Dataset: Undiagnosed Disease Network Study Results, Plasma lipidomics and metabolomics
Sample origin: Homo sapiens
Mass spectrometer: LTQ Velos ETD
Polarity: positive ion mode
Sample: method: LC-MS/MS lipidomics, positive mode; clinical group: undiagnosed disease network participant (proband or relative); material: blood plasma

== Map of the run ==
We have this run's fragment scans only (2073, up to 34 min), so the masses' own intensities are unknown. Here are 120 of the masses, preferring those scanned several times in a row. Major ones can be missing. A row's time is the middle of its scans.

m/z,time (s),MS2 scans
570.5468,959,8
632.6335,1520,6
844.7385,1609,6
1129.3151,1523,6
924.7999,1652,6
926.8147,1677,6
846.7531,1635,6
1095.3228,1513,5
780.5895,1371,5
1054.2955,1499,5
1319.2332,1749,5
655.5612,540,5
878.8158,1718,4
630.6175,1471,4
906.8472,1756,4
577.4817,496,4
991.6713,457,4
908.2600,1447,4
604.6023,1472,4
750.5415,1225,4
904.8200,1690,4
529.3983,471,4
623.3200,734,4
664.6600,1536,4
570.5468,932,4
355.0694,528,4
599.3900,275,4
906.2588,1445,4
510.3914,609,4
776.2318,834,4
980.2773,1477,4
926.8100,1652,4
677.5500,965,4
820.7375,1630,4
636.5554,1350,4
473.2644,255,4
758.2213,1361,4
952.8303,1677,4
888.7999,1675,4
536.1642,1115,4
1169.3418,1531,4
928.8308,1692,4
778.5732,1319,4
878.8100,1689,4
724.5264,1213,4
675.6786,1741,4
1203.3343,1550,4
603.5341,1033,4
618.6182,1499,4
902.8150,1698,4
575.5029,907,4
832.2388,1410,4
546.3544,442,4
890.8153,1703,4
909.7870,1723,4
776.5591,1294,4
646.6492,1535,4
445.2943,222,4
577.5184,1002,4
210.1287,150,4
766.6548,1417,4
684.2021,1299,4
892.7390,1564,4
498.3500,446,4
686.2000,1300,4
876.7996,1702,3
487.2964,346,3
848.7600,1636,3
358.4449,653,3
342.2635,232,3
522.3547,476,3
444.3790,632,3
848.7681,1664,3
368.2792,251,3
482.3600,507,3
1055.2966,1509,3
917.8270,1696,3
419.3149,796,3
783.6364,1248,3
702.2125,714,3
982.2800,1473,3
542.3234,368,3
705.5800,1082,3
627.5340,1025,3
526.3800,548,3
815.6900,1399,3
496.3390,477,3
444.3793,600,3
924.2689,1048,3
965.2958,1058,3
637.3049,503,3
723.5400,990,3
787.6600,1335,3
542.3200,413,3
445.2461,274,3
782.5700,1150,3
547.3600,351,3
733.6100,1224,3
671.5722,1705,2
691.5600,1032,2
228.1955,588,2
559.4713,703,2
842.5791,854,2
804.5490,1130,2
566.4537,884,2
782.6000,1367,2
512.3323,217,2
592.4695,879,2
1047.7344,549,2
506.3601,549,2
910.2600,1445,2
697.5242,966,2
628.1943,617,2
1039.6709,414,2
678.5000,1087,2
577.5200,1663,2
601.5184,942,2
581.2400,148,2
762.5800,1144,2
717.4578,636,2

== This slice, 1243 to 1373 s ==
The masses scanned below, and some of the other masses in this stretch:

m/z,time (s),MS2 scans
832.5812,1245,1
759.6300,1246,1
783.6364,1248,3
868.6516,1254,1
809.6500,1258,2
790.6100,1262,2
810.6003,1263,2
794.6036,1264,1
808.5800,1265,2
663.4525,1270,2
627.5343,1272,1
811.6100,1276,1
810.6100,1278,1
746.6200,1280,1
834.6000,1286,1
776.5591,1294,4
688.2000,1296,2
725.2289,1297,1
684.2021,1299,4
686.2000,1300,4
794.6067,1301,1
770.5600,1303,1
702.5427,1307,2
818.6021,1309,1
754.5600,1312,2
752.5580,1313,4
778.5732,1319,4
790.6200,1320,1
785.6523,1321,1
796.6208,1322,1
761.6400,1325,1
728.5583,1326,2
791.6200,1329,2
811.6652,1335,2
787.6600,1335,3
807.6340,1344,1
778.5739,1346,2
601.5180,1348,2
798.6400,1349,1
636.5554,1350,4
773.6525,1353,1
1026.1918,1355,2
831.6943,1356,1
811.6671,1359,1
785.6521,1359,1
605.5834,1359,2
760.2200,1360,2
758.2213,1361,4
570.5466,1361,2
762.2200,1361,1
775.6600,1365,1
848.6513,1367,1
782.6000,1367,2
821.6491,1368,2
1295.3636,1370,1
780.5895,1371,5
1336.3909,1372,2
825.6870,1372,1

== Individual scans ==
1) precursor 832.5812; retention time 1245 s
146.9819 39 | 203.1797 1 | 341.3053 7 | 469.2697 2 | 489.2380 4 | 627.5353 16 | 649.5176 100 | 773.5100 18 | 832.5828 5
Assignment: Losses from the precursor: C3H9N to 773.5100. Tentatively the lipid PC 38:4 (C46H84NO8P, [M+Na]+). Estimated probability 0.50.

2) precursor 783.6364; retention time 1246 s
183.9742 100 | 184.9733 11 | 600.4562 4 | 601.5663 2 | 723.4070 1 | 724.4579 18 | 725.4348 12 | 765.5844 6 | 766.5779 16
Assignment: Ion formula probably C45H88N2O6P+. This scan alone may not settle the call.

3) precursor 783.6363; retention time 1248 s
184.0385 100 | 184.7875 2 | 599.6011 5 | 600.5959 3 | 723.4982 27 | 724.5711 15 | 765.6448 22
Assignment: Probably SM 40:3;O2, C45H87N2O6P, as [M+H]+. This scan alone may not settle the call. Estimated probability 0.76.

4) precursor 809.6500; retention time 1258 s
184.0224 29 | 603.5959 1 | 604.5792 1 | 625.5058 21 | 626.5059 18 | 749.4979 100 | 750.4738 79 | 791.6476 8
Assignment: Ion formula probably C47H90N2O6P+. This scan alone may not settle the call. Some main peaks are unassigned, so the spectrum may be mixed.

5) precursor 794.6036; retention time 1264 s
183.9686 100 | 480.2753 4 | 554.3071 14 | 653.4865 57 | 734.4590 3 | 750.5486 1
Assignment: The ion is C46H85NO7P+. This scan alone may not settle the call. Some main peaks are unassigned, so the spectrum may be mixed.

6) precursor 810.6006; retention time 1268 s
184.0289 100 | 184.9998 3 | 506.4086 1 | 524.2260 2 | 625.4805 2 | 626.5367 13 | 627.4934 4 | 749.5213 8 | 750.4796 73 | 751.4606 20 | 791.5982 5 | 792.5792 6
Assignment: Ion formula probably C46H85NO8P+.

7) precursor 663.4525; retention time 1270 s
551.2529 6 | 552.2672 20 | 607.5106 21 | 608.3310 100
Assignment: The ion is C42H64O4P+. This scan alone may not settle the call. Some main peaks are unassigned, so the spectrum may be mixed.

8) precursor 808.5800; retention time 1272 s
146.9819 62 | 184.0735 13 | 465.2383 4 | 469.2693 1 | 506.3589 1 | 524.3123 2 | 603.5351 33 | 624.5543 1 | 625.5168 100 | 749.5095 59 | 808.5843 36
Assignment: Losses from the precursor: C3H9N to 749.5095. Ion formula probably C44H84NNaO8P+. Estimated probability 0.64.

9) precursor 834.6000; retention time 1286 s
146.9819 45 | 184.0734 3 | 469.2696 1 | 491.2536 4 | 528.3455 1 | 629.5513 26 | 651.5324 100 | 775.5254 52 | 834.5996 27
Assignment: Ion formula probably C46H86NNaO8P+. Estimated probability 0.59.

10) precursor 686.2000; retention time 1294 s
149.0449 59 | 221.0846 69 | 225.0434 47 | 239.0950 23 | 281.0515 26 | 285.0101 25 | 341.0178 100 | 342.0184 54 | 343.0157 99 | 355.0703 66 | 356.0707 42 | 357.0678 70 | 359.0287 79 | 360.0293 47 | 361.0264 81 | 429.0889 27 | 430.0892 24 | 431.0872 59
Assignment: Fragments with one fitting formula: 149.0449 C5H9O5+.

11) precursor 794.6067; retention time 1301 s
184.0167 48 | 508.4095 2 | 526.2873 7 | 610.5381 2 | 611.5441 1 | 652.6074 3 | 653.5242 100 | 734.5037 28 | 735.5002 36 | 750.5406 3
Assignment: Ion formula probably C46H85NO7P+. This scan alone may not settle the call.

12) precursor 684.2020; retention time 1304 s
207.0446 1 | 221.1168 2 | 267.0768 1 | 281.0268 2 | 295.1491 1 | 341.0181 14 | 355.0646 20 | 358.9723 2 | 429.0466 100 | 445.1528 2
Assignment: Reads as siloxane background ion. This scan alone may not settle the call. Estimated probability 0.93.

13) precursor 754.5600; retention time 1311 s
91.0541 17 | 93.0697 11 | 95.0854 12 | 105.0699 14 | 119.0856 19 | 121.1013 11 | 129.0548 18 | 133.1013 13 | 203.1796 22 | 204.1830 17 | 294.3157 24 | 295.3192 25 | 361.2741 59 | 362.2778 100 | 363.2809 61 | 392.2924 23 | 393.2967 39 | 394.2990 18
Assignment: Fragments with one fitting formula: 133.1013 C10H13+, 129.0548 C6H9O3+, 119.0856 C9H11+, 105.0699 C8H9+, 91.0541 C7H7+. Often a marker: 91.0541 (benzyl or tropylium); isomers are possible.

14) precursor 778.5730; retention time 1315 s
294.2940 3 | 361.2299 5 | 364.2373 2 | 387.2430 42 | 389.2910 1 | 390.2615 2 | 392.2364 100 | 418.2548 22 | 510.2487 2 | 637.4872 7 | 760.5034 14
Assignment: Ion formula probably C45H81NO7P+. This scan alone may not settle the call. Estimated probability 0.77.

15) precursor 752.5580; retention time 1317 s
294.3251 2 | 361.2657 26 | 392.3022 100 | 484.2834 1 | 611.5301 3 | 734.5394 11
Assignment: The ion is C43H79NO7P+.

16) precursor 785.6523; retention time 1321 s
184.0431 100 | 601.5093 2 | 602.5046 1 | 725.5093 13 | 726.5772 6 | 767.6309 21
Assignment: Probably SM 40:2;O2, C45H89N2O6P, as [M+H]+. This scan alone may not settle the call. Estimated probability 0.88.

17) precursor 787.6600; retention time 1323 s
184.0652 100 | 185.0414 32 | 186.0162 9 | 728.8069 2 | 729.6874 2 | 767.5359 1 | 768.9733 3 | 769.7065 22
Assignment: Tentatively the lipid SM 40:2;O2 (C45H89N2O6P, [M+H]+). What was isolated is the M+2 isotope of that ion. Estimated probability 0.54.

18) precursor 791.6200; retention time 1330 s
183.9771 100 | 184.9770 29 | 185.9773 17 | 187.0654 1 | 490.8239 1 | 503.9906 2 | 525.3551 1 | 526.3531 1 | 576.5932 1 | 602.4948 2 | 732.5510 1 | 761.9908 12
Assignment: Ion formula probably C47H84NO8+. What was isolated is the M+1 isotope of that ion.

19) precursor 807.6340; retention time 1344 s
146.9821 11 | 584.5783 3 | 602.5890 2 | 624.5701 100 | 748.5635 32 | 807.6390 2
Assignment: Losses from the precursor: C3H9N to 748.5635. Tentatively the lipid SM 40:2;O2 (C45H89N2O6P, [M+Na]+). Estimated probability 0.51.

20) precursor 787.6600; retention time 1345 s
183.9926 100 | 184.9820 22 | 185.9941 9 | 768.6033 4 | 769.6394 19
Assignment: Ion formula probably C45H90N2O6P+. What was isolated is the M+2 isotope of that ion. Estimated probability 0.52.

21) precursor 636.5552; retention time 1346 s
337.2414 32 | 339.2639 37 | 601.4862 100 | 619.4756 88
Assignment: Ion formula probably C39H74NO5+. This scan alone may not settle the call. Some main peaks are unassigned, so the spectrum may be mixed.

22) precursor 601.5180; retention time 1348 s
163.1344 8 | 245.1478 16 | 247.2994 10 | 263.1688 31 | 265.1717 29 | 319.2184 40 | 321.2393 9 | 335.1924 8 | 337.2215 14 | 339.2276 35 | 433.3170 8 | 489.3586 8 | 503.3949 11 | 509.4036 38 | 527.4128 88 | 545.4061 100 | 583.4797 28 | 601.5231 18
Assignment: Ion formula probably C39H69O4+. This scan alone may not settle the call. Some main peaks are unassigned, so the spectrum may be mixed.

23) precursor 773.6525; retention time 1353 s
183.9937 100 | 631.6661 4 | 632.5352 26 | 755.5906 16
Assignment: Ion formula probably C44H90N2O6P+.

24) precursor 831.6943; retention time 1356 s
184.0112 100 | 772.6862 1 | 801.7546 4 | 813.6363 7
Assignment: Ion formula probably C47H96N2O7P+. This scan alone may not settle the call.

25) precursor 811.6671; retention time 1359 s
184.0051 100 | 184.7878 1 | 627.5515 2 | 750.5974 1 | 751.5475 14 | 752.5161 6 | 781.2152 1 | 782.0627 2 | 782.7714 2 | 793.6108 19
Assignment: Ion formula probably C47H92N2O6P+. This scan alone may not settle the call.

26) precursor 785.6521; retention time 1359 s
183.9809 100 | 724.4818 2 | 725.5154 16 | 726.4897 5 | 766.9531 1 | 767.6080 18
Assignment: Ion formula probably C45H90N2O6P+.

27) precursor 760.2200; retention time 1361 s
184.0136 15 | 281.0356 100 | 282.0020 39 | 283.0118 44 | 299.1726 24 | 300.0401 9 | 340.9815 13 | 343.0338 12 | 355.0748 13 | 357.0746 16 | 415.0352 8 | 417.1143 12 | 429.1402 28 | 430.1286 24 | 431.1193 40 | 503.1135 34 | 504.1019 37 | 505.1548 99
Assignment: Reads as siloxane background ion. This scan alone may not settle the call. Estimated probability 0.93.

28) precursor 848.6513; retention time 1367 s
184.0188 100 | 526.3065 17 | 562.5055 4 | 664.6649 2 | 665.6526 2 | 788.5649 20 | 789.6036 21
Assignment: Ion formula probably C50H91NO7P+. This scan alone may not settle the call. Some main peaks are unassigned, so the spectrum may be mixed.

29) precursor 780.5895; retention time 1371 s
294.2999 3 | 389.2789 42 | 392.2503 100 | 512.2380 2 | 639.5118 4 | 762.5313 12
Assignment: Probably PE 40:3, C45H84NO8P, as [M+H-H2O]+. Estimated probability 0.72.

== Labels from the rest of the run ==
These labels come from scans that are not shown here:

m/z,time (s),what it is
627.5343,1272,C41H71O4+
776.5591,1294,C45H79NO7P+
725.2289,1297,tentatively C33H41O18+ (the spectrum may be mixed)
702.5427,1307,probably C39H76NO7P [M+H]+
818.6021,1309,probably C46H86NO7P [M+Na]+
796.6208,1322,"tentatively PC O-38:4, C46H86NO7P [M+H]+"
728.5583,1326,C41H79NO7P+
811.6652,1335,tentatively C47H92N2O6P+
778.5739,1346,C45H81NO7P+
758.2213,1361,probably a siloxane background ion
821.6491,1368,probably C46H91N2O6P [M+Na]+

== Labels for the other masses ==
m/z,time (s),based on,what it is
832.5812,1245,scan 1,"tentatively PC 38:4, C46H84NO8P [M+Na]+"
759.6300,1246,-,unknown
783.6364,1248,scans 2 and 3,"likely SM 40:3;O2, C45H87N2O6P [M+H]+"
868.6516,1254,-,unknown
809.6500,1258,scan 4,tentatively C47H90N2O6P+ (the spectrum may be mixed)
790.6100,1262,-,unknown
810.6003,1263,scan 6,tentatively C46H85NO8P+
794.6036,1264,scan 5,probably C46H85NO7P+ (the spectrum may be mixed)
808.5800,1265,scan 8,tentatively C44H84NNaO8P+
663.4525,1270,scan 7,probably C42H64O4P+ (the spectrum may be mixed)
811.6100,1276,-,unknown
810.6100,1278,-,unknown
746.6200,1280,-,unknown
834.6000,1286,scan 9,tentatively C46H86NNaO8P+
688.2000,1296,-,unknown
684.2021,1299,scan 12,probably a siloxane background ion
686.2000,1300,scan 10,unknown
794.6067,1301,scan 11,tentatively C46H85NO7P+
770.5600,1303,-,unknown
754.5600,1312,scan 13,unknown
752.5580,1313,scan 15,probably C43H79NO7P+
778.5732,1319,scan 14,tentatively C45H81NO7P+
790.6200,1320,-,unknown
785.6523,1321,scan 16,"likely SM 40:2;O2, C45H89N2O6P [M+H]+"
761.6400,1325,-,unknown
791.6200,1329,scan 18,perhaps an isotope peak of C47H84NO8+
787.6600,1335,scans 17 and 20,perhaps an isotope peak of C45H90N2O6P+
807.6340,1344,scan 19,"tentatively SM 40:2;O2, C45H89N2O6P [M+Na]+"
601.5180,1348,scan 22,tentatively C39H69O4+ (the spectrum may be mixed)
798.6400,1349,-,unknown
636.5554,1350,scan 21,tentatively C39H74NO5+ (the spectrum may be mixed)
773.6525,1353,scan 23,tentatively C44H90N2O6P+
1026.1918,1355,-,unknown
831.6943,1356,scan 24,tentatively C47H96N2O7P+
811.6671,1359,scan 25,tentatively C47H92N2O6P+
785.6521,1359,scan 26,tentatively C45H90N2O6P+
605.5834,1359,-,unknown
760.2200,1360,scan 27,probably a siloxane background ion
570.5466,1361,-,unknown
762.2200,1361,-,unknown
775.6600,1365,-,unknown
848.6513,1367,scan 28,tentatively C50H91NO7P+ (the spectrum may be mixed)
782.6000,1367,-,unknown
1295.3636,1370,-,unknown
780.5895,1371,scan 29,"likely PE 40:3, C45H84NO8P [M+H-H2O]+"
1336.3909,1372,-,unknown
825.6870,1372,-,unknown